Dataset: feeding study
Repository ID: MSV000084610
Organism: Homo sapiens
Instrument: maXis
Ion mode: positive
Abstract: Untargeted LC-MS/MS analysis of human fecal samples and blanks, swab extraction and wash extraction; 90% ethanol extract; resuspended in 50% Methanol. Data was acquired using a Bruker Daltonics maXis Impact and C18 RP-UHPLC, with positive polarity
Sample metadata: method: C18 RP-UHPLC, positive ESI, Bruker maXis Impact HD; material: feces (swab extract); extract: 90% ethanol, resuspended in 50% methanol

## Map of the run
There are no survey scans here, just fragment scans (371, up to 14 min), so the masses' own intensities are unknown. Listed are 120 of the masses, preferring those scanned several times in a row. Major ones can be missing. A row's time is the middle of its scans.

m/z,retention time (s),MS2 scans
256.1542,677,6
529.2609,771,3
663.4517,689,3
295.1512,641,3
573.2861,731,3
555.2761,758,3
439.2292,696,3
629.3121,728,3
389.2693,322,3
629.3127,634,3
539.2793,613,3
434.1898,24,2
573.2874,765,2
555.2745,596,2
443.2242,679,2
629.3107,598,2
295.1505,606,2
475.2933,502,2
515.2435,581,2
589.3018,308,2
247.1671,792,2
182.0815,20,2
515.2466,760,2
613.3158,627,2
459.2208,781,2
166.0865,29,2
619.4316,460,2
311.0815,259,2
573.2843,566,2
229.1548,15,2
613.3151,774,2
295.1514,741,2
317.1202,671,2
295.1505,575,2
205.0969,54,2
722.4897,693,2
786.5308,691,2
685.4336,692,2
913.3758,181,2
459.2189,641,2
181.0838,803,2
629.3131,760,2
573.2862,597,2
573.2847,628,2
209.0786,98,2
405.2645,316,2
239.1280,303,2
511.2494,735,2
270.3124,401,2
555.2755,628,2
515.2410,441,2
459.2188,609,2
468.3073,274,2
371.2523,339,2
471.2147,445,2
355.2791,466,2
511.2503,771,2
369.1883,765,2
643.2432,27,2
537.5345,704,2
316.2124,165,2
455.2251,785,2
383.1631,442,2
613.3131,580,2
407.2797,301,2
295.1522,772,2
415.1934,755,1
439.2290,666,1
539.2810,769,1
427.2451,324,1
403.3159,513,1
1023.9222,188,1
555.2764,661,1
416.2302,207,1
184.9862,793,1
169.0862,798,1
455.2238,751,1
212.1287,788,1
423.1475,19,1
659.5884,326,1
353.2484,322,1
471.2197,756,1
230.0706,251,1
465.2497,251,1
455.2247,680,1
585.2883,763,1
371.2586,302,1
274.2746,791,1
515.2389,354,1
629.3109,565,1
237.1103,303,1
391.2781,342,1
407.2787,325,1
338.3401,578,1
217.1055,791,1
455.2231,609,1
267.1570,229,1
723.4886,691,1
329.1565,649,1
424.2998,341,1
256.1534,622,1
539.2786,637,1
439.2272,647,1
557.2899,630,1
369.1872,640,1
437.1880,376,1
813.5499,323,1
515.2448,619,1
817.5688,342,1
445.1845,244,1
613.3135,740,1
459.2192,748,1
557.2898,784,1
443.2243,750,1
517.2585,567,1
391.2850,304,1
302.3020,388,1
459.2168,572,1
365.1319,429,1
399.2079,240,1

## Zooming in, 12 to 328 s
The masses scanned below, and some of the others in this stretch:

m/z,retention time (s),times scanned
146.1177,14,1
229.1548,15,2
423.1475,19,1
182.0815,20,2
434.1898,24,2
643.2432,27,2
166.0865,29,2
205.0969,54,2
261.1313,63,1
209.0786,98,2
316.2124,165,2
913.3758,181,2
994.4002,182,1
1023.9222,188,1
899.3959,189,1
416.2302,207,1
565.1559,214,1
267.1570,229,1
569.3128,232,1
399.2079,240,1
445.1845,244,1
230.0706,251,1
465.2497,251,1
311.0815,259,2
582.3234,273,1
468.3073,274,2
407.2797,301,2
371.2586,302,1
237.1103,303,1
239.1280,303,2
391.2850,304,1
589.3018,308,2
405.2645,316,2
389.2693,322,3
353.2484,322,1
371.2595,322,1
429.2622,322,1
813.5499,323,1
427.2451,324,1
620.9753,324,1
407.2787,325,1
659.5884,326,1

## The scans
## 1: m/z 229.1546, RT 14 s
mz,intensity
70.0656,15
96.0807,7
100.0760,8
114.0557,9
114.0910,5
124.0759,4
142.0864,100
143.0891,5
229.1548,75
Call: [M]+ of C11H21N2O3; best candidate, uncertain: Tmap, CC(C(=O)N1CCCC1C(=O)[O-])[N+](C)(C)C.
Chance of each structure: Tmap, CC(C(=O)N1CCCC1C(=O)[O-])[N+](C)(C)C as [M]+: 0.68; C[N+](C)(C)CCC(=O)N1CCCC1C(=O)O as [M]+ (in silico): 0.03; something else: 0.29
Assigned peaks: m/z 70.0656 C4H8N+; m/z 96.0807 C6H10N+; m/z 100.0760 C5H10NO+; m/z 114.0557 C5H8NO2+; m/z 114.0910 C6H12NO+; m/z 124.0759 C7H10NO+; m/z 142.0864 C7H12NO2+; m/z 229.1548 precursor

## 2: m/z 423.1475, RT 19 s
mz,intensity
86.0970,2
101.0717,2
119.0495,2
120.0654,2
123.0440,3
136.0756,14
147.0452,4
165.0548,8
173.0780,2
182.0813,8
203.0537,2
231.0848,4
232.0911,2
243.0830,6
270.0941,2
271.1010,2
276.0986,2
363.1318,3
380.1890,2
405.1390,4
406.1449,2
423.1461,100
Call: Mass differences fit H2O to 405.1390, C6H12O6 to 243.0830. Fragments with one fitting formula: 120.0654 C4H10NO3+, 101.0717 C4H9N2O+, 86.0970 C5H12N+. Often a marker: 86.0970 (leucine or isoleucine immonium); isomers are possible. Candidate ion formulas, none certain: C22H23N4O3S+ 0.09. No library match.

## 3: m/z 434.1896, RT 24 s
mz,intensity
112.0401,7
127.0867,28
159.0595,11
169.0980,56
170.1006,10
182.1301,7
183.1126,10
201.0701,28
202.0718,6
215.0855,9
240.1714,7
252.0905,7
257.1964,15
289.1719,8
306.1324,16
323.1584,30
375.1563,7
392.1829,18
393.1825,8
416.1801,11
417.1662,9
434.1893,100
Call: Likely formula C17H31N5O4S2 ([M+H]+, ion C17H32N5O4S2+).
Assigned peaks: m/z 112.0401 C5H6NO2+; m/z 127.0867 C6H11N2O+; m/z 159.0595 C6H11N2OS+; m/z 169.0980 C8H13N2O2+; m/z 182.1301 C9H16N3O+; m/z 183.1126 C9H15N2O2+; m/z 240.1714 C12H22N3O2+; m/z 289.1719 C12H25N4O2S+; m/z 306.1324 C12H24N3O2S2+; m/z 323.1584 C12H27N4O2S2+; m/z 375.1563 C15H27N4O3S2+; m/z 392.1829 C15H30N5O3S2+; m/z 416.1801 C17H30N5O3S2+; m/z 417.1662 C17H29N4O4S2+; m/z 434.1893 precursor

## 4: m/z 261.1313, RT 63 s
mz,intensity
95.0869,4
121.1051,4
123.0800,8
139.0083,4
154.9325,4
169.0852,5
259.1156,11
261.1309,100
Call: Tentative composition C10H22NaO6+. Another ion of the same compound would help confirm this.

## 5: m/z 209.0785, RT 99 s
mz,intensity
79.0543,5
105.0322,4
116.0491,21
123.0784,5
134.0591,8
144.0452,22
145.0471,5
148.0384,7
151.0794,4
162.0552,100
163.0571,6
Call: No formula scored well. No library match.

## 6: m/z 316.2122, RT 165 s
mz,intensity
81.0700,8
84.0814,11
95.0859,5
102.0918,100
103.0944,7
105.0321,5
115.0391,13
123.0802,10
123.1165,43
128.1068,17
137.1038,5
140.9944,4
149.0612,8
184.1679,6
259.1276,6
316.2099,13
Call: Likely formula C16H29NO5 ([M+H]+, ion C16H30NO5+). Class: Fatty Acyls.
Chance of each structure for C16H29NO5 [M+H]+: COC(=O)CCC(=O)OCCN1C(C)(C)CC(O)CC1(C)C: 0.11; CC1(C)CC(OC(=O)CCCC(=O)O)CC(C)(C)N1CCO (in silico): 0.03; COC(=O)CCC(=O)OC1CC(C)(C)N(CCO)C(C)(C)C1 (in silico): 0.03; something else: 0.83
Assigned peaks: m/z 81.0700 C6H9+; m/z 84.0814 C5H10N+; m/z 95.0859 C7H11+; m/z 102.0918 C5H12NO+; m/z 105.0321 C7H5O+; m/z 115.0391 C5H7O3+; m/z 123.1165 C9H15+; m/z 128.1068 C7H14NO+; m/z 149.0612 C9H9O2+; m/z 316.2099 precursor

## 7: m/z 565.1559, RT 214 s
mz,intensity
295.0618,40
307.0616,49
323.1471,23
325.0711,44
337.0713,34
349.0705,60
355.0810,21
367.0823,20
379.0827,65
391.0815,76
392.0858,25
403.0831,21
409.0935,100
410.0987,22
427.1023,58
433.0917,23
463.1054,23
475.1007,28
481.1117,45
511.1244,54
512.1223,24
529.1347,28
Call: Ion formula C26H29O14+; adduct and structure open. Class: Flavonoids.
Assigned peaks: m/z 295.0618 C17H11O5+; m/z 307.0616 C18H11O5+; m/z 325.0711 C18H13O6+; m/z 337.0713 C19H13O6+; m/z 355.0810 C19H15O7+; m/z 367.0823 C20H15O7+; m/z 403.0831 C23H15O7+; m/z 427.1023 C22H19O9+; m/z 433.0917 C24H17O8+; m/z 475.1007 C26H19O9+; m/z 481.1117 C25H21O10+; m/z 511.1244 C26H23O11+; m/z 529.1347 C26H25O12+

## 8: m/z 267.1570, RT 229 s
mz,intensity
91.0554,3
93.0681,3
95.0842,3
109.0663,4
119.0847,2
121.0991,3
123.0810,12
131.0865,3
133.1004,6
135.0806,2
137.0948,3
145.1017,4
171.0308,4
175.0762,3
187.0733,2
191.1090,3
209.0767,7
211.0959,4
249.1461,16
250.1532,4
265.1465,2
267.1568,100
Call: Tentative composition C15H23O4+. This scan alone may not settle the call.

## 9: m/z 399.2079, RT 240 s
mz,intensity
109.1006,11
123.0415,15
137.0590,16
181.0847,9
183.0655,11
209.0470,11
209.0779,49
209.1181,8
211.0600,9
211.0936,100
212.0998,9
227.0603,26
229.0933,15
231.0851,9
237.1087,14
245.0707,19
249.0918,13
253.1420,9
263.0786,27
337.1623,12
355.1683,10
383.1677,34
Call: No formula scored well. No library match.

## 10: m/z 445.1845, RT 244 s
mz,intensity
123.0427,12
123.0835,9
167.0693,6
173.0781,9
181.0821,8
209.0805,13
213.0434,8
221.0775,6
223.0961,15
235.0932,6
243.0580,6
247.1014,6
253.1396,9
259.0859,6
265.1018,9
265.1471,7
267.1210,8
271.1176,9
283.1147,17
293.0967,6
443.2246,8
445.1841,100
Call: Tentative composition C22H30NaO8+. Another ion of the same compound would help confirm this.
Assigned peaks: m/z 173.0781 C6H14NaO4+; m/z 221.0775 C10H14NaO4+; m/z 235.0932 C11H16NaO4+; m/z 253.1396 C12H22NaO4+; m/z 283.1147 C12H20NaO6+; m/z 445.1841 precursor

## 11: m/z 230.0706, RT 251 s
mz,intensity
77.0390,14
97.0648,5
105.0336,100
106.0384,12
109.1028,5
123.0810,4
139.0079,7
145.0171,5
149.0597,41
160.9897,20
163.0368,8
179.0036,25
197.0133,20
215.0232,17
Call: Fragments with one fitting formula: 77.0390 C6H5+. No formula scored well. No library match.

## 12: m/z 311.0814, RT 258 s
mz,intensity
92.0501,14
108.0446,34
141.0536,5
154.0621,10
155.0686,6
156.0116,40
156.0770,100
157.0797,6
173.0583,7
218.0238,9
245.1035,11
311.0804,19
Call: Likely Sulfadimethoxine, COc1cc(NS(=O)(=O)c2ccc(N)cc2)nc(OC)n1 (C12H14N4O4S, [M+H]+). Class: Benzene and substituted derivatives.
Chance of each structure for C12H14N4O4S [M+H]+: Sulfadimethoxine, COc1cc(NS(=O)(=O)c2ccc(N)cc2)nc(OC)n1: 0.79; sulphamoprine, COc1cc(OC)nc(NS(=O)(=O)c2ccc(N)cc2)n1: 0.09; Sulfadoxine, COc1ncnc(NS(=O)(=O)c2ccc(N)cc2)c1OC: 0.05; something else: 0.07
Assigned peaks: m/z 92.0501 C6H6N+; m/z 108.0446 C6H6NO+; m/z 154.0621 C6H8N3O2+; m/z 156.0116 C6H6NO2S+; m/z 156.0770 C6H10N3O2+; m/z 218.0238 C6H8N3O4S+; m/z 245.1035 C12H13N4O2+; m/z 311.0804 precursor

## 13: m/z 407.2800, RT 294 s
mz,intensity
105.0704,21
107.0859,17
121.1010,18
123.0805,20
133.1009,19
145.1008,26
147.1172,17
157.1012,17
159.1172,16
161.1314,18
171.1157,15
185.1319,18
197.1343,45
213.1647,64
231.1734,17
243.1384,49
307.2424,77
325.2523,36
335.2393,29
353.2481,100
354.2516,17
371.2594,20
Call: Level 2: 3-alpha-7-beta-12-keto | C24H38O5 | [M+H]+ | CC(CCC(=O)O)C1CCC2C3C(O)CC4CC(O)CCC4(C)C3CC(=O)C12C. Compound class: Lipids and lipid-like molecules > Steroids and steroid derivatives.
Assigned peaks: m/z 105.0704 C8H9+; m/z 107.0859 C8H11+; m/z 121.1010 C9H13+; m/z 133.1009 C10H13+; m/z 145.1008 C11H13+; m/z 147.1172 C11H15+; m/z 157.1012 C12H13+; m/z 159.1172 C12H15+; m/z 161.1314 C12H17+; m/z 171.1157 C13H15+; m/z 185.1319 C14H17+; m/z 197.1343 C15H17+; m/z 213.1647 C16H21+; m/z 231.1734 C16H23O+; m/z 307.2424 C23H31+; m/z 325.2523 C23H33O+; m/z 335.2393 C24H31O+; m/z 353.2481 C24H33O2+; m/z 371.2594 C24H35O3+

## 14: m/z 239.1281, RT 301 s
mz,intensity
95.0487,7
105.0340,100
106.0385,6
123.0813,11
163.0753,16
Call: Likely formula C13H18O4 ([M+H]+, ion C13H19O4+). Class: Benzene and substituted derivatives.
Chance of each structure for C13H18O4 [M+H]+: 1-(2-hydroxypropoxy)propan-2-yl benzoate, CC(O)COCC(C)OC(=O)c1ccccc1: 0.12; 3-(3-hydroxypropoxy)propyl benzoate, O=C(OCCCOCCCO)c1ccccc1: 0.09; 2-(2-hydroxypropoxy)propyl benzoate, CC(O)COC(C)COC(=O)c1ccccc1: 0.08; 1-(1-hydroxypropan-2-yloxy)propan-2-yl benzoate, CC(CO)OCC(C)OC(=O)c1ccccc1: 0.05; 2-(1-hydroxypropan-2-yloxy)propyl benzoate, CC(CO)OC(C)COC(=O)c1ccccc1: 0.04; something else: 0.62
Assigned peaks: m/z 95.0487 C6H7O+; m/z 105.0340 C7H5O+; m/z 163.0753 C10H11O2+

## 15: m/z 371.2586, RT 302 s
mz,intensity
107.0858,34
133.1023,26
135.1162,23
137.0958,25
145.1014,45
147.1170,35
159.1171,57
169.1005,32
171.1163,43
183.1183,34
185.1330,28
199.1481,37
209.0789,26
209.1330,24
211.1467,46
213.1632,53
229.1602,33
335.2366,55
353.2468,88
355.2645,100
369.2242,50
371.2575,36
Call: Comes out with scan 13, and together they fit one molecule, C24H38O5, as [M+H]+ there and [M+H-2H2O]+ here. So this ion is probably C24H35O3+.
Assigned peaks: m/z 107.0858 C8H11+; m/z 133.1023 C10H13+; m/z 135.1162 C10H15+; m/z 137.0958 C9H13O+; m/z 145.1014 C11H13+; m/z 147.1170 C11H15+; m/z 159.1171 C12H15+; m/z 169.1005 C13H13+; m/z 171.1163 C13H15+; m/z 183.1183 C14H15+; m/z 185.1330 C14H17+; m/z 199.1481 C15H19+; m/z 209.1330 C16H17+; m/z 211.1467 C16H19+; m/z 213.1632 C16H21+; m/z 229.1602 C16H21O+; m/z 335.2366 C24H31O+; m/z 353.2468 C24H33O2+; m/z 371.2575 precursor

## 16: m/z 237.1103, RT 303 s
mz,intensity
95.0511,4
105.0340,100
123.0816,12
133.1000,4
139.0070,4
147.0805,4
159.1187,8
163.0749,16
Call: Candidate ion formulas, none certain: C13H17O4+ 0.30. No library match.

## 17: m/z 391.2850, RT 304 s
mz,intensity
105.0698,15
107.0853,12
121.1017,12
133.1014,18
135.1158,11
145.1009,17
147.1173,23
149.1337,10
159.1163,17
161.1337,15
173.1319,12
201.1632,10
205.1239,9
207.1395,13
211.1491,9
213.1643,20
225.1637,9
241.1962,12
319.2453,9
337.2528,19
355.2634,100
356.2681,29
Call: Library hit: cholic acid; C24H40O5; [M+H-H2O]+; CC(CCC(=O)O)C1CCC2C3C(O)CC4CC(O)CCC4(C)C3CC(O)C12C. The spectrum does not separate it from Muricholic acid (CC(CCC(=O)O)C1CCC2C3C(O)C(O)C4CC(O)CCC4(C)C3CCC12C). Class: Lipids and lipid-like molecules > Steroids and steroid derivatives.
Assigned peaks: m/z 105.0698 C8H9+; m/z 107.0853 C8H11+; m/z 121.1017 C9H13+; m/z 133.1014 C10H13+; m/z 135.1158 C10H15+; m/z 145.1009 C11H13+; m/z 147.1173 C11H15+; m/z 149.1337 C11H17+; m/z 159.1163 C12H15+; m/z 161.1337 C12H17+; m/z 173.1319 C13H17+; m/z 201.1632 C15H21+; m/z 205.1239 C13H17O2+; m/z 207.1395 C13H19O2+; m/z 211.1491 C16H19+; m/z 213.1643 C16H21+; m/z 241.1962 C18H25+; m/z 319.2453 C24H31+; m/z 337.2528 C24H33O+; m/z 355.2634 C24H35O2+

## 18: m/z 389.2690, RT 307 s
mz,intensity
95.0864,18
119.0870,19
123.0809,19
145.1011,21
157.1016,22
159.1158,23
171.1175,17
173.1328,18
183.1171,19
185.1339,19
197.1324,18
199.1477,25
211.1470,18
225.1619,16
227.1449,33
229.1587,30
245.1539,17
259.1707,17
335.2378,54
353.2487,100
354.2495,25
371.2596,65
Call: [M+H-H2O]+ of C24H38O5; best candidate, uncertain: 7-Ketodeoxycholic acid, CC(CCC(=O)O)C1CCC2C3C(=O)CC4CC(O)CCC4(C)C3CC(O)C12C. Class: Steroids and steroid derivatives.
Chance of each structure: 7-Ketodeoxycholic acid, CC(CCC(=O)O)C1CCC2C3C(=O)CC4CC(O)CCC4(C)C3CC(O)C12C as [M+H-H2O]+: 0.67; CC(CCC(=O)O)C1CCC2C3=CCC4CC(O)CCC4(C)C3=CC(O)C21C as [M+H]+: 0.04; something else: 0.29
Assigned peaks: m/z 95.0864 C7H11+; m/z 119.0870 C9H11+; m/z 145.1011 C11H13+; m/z 157.1016 C12H13+; m/z 159.1158 C12H15+; m/z 171.1175 C13H15+; m/z 173.1328 C13H17+; m/z 183.1171 C14H15+; m/z 185.1339 C14H17+; m/z 197.1324 C15H17+; m/z 199.1477 C15H19+; m/z 211.1470 C16H19+; m/z 225.1619 C17H21+; m/z 227.1449 C16H19O+; m/z 229.1587 C16H21O+; m/z 245.1539 C16H21O2+; m/z 259.1707 C17H23O2+; m/z 335.2378 C24H31O+; m/z 353.2487 C24H33O2+; m/z 371.2596 C24H35O3+

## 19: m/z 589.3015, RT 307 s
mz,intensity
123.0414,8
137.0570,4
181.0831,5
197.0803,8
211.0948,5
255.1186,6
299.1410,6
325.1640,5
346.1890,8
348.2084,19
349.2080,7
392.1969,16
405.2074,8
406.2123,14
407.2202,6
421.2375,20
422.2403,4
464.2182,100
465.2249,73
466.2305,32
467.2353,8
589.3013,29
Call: Likely formula C33H40N4O6 ([M+H]+, ion C33H41N4O6+). Class: Tetrapyrroles and derivatives.
Chance of each structure for C33H40N4O6 [M+H]+: CC=C1C(=CC2=NC(=Cc3[nH]c(CC4NC(=O)C(CC)=C4C)c(C)c3CCC(=O)O)C(CCC(=O)O)=C2C)NC(=O)C1C (in silico): 0.13; something else: 0.87
Assigned peaks: m/z 348.2084 C22H26N3O+; m/z 349.2080 C14H29N4O6+; m/z 392.1969 C23H26N3O3+; m/z 405.2074 C26H29O4+; m/z 406.2123 C24H28N3O3+; m/z 465.2249 C28H33O6+

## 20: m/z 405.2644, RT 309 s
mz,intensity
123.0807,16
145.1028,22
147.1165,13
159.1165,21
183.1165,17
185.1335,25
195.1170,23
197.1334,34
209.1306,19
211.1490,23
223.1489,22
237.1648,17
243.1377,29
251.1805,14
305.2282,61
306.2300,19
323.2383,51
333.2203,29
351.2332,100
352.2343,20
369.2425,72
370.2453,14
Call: C24H36O5, seen as [M+H]+. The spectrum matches 3a-7,12-diketo-cholanic-acid, O=C1CC2C(C(=O)CC3CC(O)CCC32C)C2CCC(C(C)CCC(=O)O)C12C (MSI level 2). Class: Lipids and lipid-like molecules / Steroids and steroid derivatives.
Assigned peaks: m/z 145.1028 C11H13+; m/z 147.1165 C11H15+; m/z 159.1165 C12H15+; m/z 183.1165 C14H15+; m/z 185.1335 C14H17+; m/z 195.1170 C15H15+; m/z 197.1334 C15H17+; m/z 211.1490 C16H19+; m/z 243.1377 C16H19O2+; m/z 305.2282 C23H29+; m/z 323.2383 C23H31O+; m/z 333.2203 C24H29O+; m/z 351.2332 C24H31O2+; m/z 369.2425 C24H33O3+

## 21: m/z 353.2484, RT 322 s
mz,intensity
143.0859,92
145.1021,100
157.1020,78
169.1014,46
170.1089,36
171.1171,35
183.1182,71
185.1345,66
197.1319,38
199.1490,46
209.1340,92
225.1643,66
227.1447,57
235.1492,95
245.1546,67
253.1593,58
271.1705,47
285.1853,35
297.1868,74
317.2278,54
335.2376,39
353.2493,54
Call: Ion formula C24H33O2+; adduct and structure open. Class: Steroids and steroid derivatives.
Assigned peaks: m/z 143.0859 C11H11+; m/z 145.1021 C11H13+; m/z 157.1020 C12H13+; m/z 169.1014 C13H13+; m/z 171.1171 C13H15+; m/z 183.1182 C14H15+; m/z 185.1345 C14H17+; m/z 197.1319 C15H17+; m/z 199.1490 C15H19+; m/z 209.1340 C16H17+; m/z 225.1643 C17H21+; m/z 227.1447 C16H19O+; m/z 235.1492 C18H19+; m/z 245.1546 C16H21O2+; m/z 253.1593 C18H21O+; m/z 271.1705 C18H23O2+; m/z 285.1853 C19H25O2+; m/z 297.1868 C20H25O2+; m/z 317.2278 C24H29+; m/z 335.2376 C24H31O+; m/z 353.2493 precursor

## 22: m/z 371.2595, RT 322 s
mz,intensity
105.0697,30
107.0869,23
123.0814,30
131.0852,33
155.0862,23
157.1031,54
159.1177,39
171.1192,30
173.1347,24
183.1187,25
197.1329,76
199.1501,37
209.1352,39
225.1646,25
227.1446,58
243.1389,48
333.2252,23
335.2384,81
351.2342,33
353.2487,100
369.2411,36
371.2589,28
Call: This mass peaks at the same time as that of scan 18, and together they fit one molecule, C24H38O5, as [M+H-H2O]+ there and [M+H-2H2O]+ here. The ion is then C24H35O3+.
Assigned peaks: m/z 105.0697 C8H9+; m/z 107.0869 C8H11+; m/z 131.0852 C10H11+; m/z 155.0862 C12H11+; m/z 157.1031 C12H13+; m/z 159.1177 C12H15+; m/z 173.1347 C13H17+; m/z 183.1187 C14H15+; m/z 197.1329 C15H17+; m/z 199.1501 C15H19+; m/z 209.1352 C16H17+; m/z 225.1646 C17H21+; m/z 227.1446 C16H19O+; m/z 243.1389 C16H19O2+; m/z 335.2384 C24H31O+; m/z 353.2487 C24H33O2+; m/z 371.2589 precursor

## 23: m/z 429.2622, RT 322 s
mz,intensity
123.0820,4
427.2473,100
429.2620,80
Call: Ion formula C24H38NaO5+; adduct and structure open. This scan alone may not settle the call.

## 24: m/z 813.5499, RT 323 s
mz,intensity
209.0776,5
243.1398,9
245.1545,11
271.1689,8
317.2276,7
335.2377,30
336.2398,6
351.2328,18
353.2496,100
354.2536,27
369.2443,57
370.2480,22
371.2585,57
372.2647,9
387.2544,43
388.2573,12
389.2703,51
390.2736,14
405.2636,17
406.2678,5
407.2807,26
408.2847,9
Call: This mass peaks at the same time as that of scan 18, and the two masses fit one molecule, C24H38O5, as [M+H-H2O]+ there and [2M+H]+ here. That would make the ion C48H77O10+.
Assigned peaks: m/z 243.1398 C16H19O2+; m/z 245.1545 C16H21O2+; m/z 271.1689 C18H23O2+; m/z 317.2276 C24H29+; m/z 335.2377 C24H31O+; m/z 351.2328 C24H31O2+; m/z 353.2496 C24H33O2+; m/z 369.2443 C24H33O3+; m/z 371.2585 C24H35O3+; m/z 387.2544 C24H35O4+; m/z 389.2703 C24H37O4+; m/z 405.2636 C24H37O5+; m/z 407.2807 C24H39O5+

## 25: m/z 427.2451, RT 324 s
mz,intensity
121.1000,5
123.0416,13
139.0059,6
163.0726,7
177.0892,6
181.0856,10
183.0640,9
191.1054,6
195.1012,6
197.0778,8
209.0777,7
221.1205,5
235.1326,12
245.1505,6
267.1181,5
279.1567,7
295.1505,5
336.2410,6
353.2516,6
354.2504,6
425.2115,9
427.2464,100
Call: Ion formula C24H36NaO5+; adduct and structure open. Class: Steroids and steroid derivatives. Another ion of the same compound would help confirm this.
Assigned peaks: m/z 163.0726 C8H12NaO2+; m/z 177.0892 C9H14NaO2+; m/z 245.1505 C14H22NaO2+; m/z 267.1181 C12H20NaO5+; m/z 353.2516 C24H33O2+; m/z 427.2464 precursor

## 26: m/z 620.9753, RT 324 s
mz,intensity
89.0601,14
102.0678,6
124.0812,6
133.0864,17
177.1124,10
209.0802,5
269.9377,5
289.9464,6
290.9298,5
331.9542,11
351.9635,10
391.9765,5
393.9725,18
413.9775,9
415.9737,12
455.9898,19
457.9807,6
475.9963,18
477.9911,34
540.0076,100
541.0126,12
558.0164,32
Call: Likely inorganic or metal-containing ion.

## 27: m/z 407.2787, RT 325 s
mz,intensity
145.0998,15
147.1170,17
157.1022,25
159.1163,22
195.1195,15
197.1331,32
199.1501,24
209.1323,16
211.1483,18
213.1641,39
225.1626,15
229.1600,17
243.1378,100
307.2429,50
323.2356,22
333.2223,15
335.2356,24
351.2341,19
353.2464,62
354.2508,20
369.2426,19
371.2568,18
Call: C24H38O5, [M+H]+: 3-alpha-7-beta-12-keto or an isomer (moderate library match). CC(CCC(=O)O)C1CCC2C3C(O)CC4CC(O)CCC4(C)C3CC(=O)C12C. Class: Lipids and lipid-like molecules > Steroids and steroid derivatives.
Assigned peaks: m/z 145.0998 C11H13+; m/z 147.1170 C11H15+; m/z 157.1022 C12H13+; m/z 159.1163 C12H15+; m/z 197.1331 C15H17+; m/z 199.1501 C15H19+; m/z 209.1323 C16H17+; m/z 211.1483 C16H19+; m/z 213.1641 C16H21+; m/z 307.2429 C23H31+; m/z 335.2356 C24H31O+; m/z 353.2464 C24H33O2+; m/z 371.2568 C24H35O3+

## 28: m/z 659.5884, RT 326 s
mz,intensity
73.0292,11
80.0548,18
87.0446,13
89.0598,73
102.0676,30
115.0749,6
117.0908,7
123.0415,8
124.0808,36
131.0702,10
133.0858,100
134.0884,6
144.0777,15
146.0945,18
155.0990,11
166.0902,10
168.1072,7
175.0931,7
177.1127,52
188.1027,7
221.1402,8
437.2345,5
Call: Fragments with one fitting formula: 89.0598 C4H9O2+, 87.0446 C4H7O2+, 73.0292 C3H5O2+. Often a marker: 89.0598 (polyethylene glycol unit); isomers are possible. No formula scored well. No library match.

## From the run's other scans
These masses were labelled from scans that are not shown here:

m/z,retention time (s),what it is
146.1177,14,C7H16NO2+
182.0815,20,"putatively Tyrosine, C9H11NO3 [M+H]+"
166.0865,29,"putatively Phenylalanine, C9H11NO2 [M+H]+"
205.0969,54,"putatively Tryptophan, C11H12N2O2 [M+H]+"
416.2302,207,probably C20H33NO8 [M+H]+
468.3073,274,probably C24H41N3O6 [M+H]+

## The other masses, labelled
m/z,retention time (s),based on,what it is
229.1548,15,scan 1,"tentatively Tmap, C11H21N2O3 [M]+"
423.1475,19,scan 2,not assigned
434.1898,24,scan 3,probably C17H31N5O4S2 [M+H]+
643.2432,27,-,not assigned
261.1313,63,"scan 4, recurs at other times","tentatively C10H22NaO6+ (perhaps background, or a peak's tail)"
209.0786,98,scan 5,not assigned
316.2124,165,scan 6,probably C16H29NO5 [M+H]+
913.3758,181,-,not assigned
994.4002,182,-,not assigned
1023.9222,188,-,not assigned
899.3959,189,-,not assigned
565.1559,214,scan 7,C26H29O14+
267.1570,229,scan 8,tentatively C15H23O4+
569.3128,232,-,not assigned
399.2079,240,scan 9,not assigned
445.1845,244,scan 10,tentatively C22H30NaO8+
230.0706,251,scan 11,not assigned
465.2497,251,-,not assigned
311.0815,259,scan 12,"likely Sulfadimethoxine, C12H14N4O4S [M+H]+, often an added standard"
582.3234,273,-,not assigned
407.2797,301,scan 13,"putatively 3-alpha-7-beta-12-keto, C24H38O5 [M+H]+"
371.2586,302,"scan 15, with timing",probably [M+H-2H2O]+ of the molecule that gives 407.2797 (putatively 3-alpha-7-beta-12-keto)
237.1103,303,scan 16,not assigned
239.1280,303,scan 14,probably C13H18O4 [M+H]+
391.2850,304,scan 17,"putatively cholic acid or an isomer, C24H40O5 [M+H-H2O]+"
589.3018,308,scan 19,probably C33H40N4O6 [M+H]+
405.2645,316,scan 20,"putatively 3a-7,12-diketo-cholanic-acid, C24H36O5 [M+H]+"
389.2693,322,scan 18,"tentatively 7-Ketodeoxycholic acid, C24H38O5 [M+H-H2O]+"
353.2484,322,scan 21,C24H33O2+
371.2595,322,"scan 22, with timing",probably [M+H-2H2O]+ of the molecule that gives 407.2787 (tentatively 3-alpha-7-beta-12-keto or an isomer)
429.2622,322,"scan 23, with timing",probably [M+Na]+ of the molecule that gives 407.2787 (tentatively 3-alpha-7-beta-12-keto or an isomer)
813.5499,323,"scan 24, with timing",probably [2M+H]+ of the molecule that gives 407.2787 (tentatively 3-alpha-7-beta-12-keto or an isomer)
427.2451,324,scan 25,probably C24H36NaO5+
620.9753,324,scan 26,probably an inorganic or metal-containing ion
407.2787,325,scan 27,"tentatively 3-alpha-7-beta-12-keto or an isomer, C24H38O5 [M+H]+"
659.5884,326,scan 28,not assigned

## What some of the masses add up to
- At 301 s, 2 masses probably come from one molecule, putatively 3-alpha-7-beta-12-keto (C24H38O5): 407.2797 [M+H]+ and 371.2586 [M+H-2H2O]+.
- At 325 s, 4 masses probably come from one molecule, tentatively 3-alpha-7-beta-12-keto or an isomer (C24H38O5): 407.2787 [M+H]+, 429.2622 [M+Na]+, 371.2595 [M+H-2H2O]+ and 813.5499 [2M+H]+.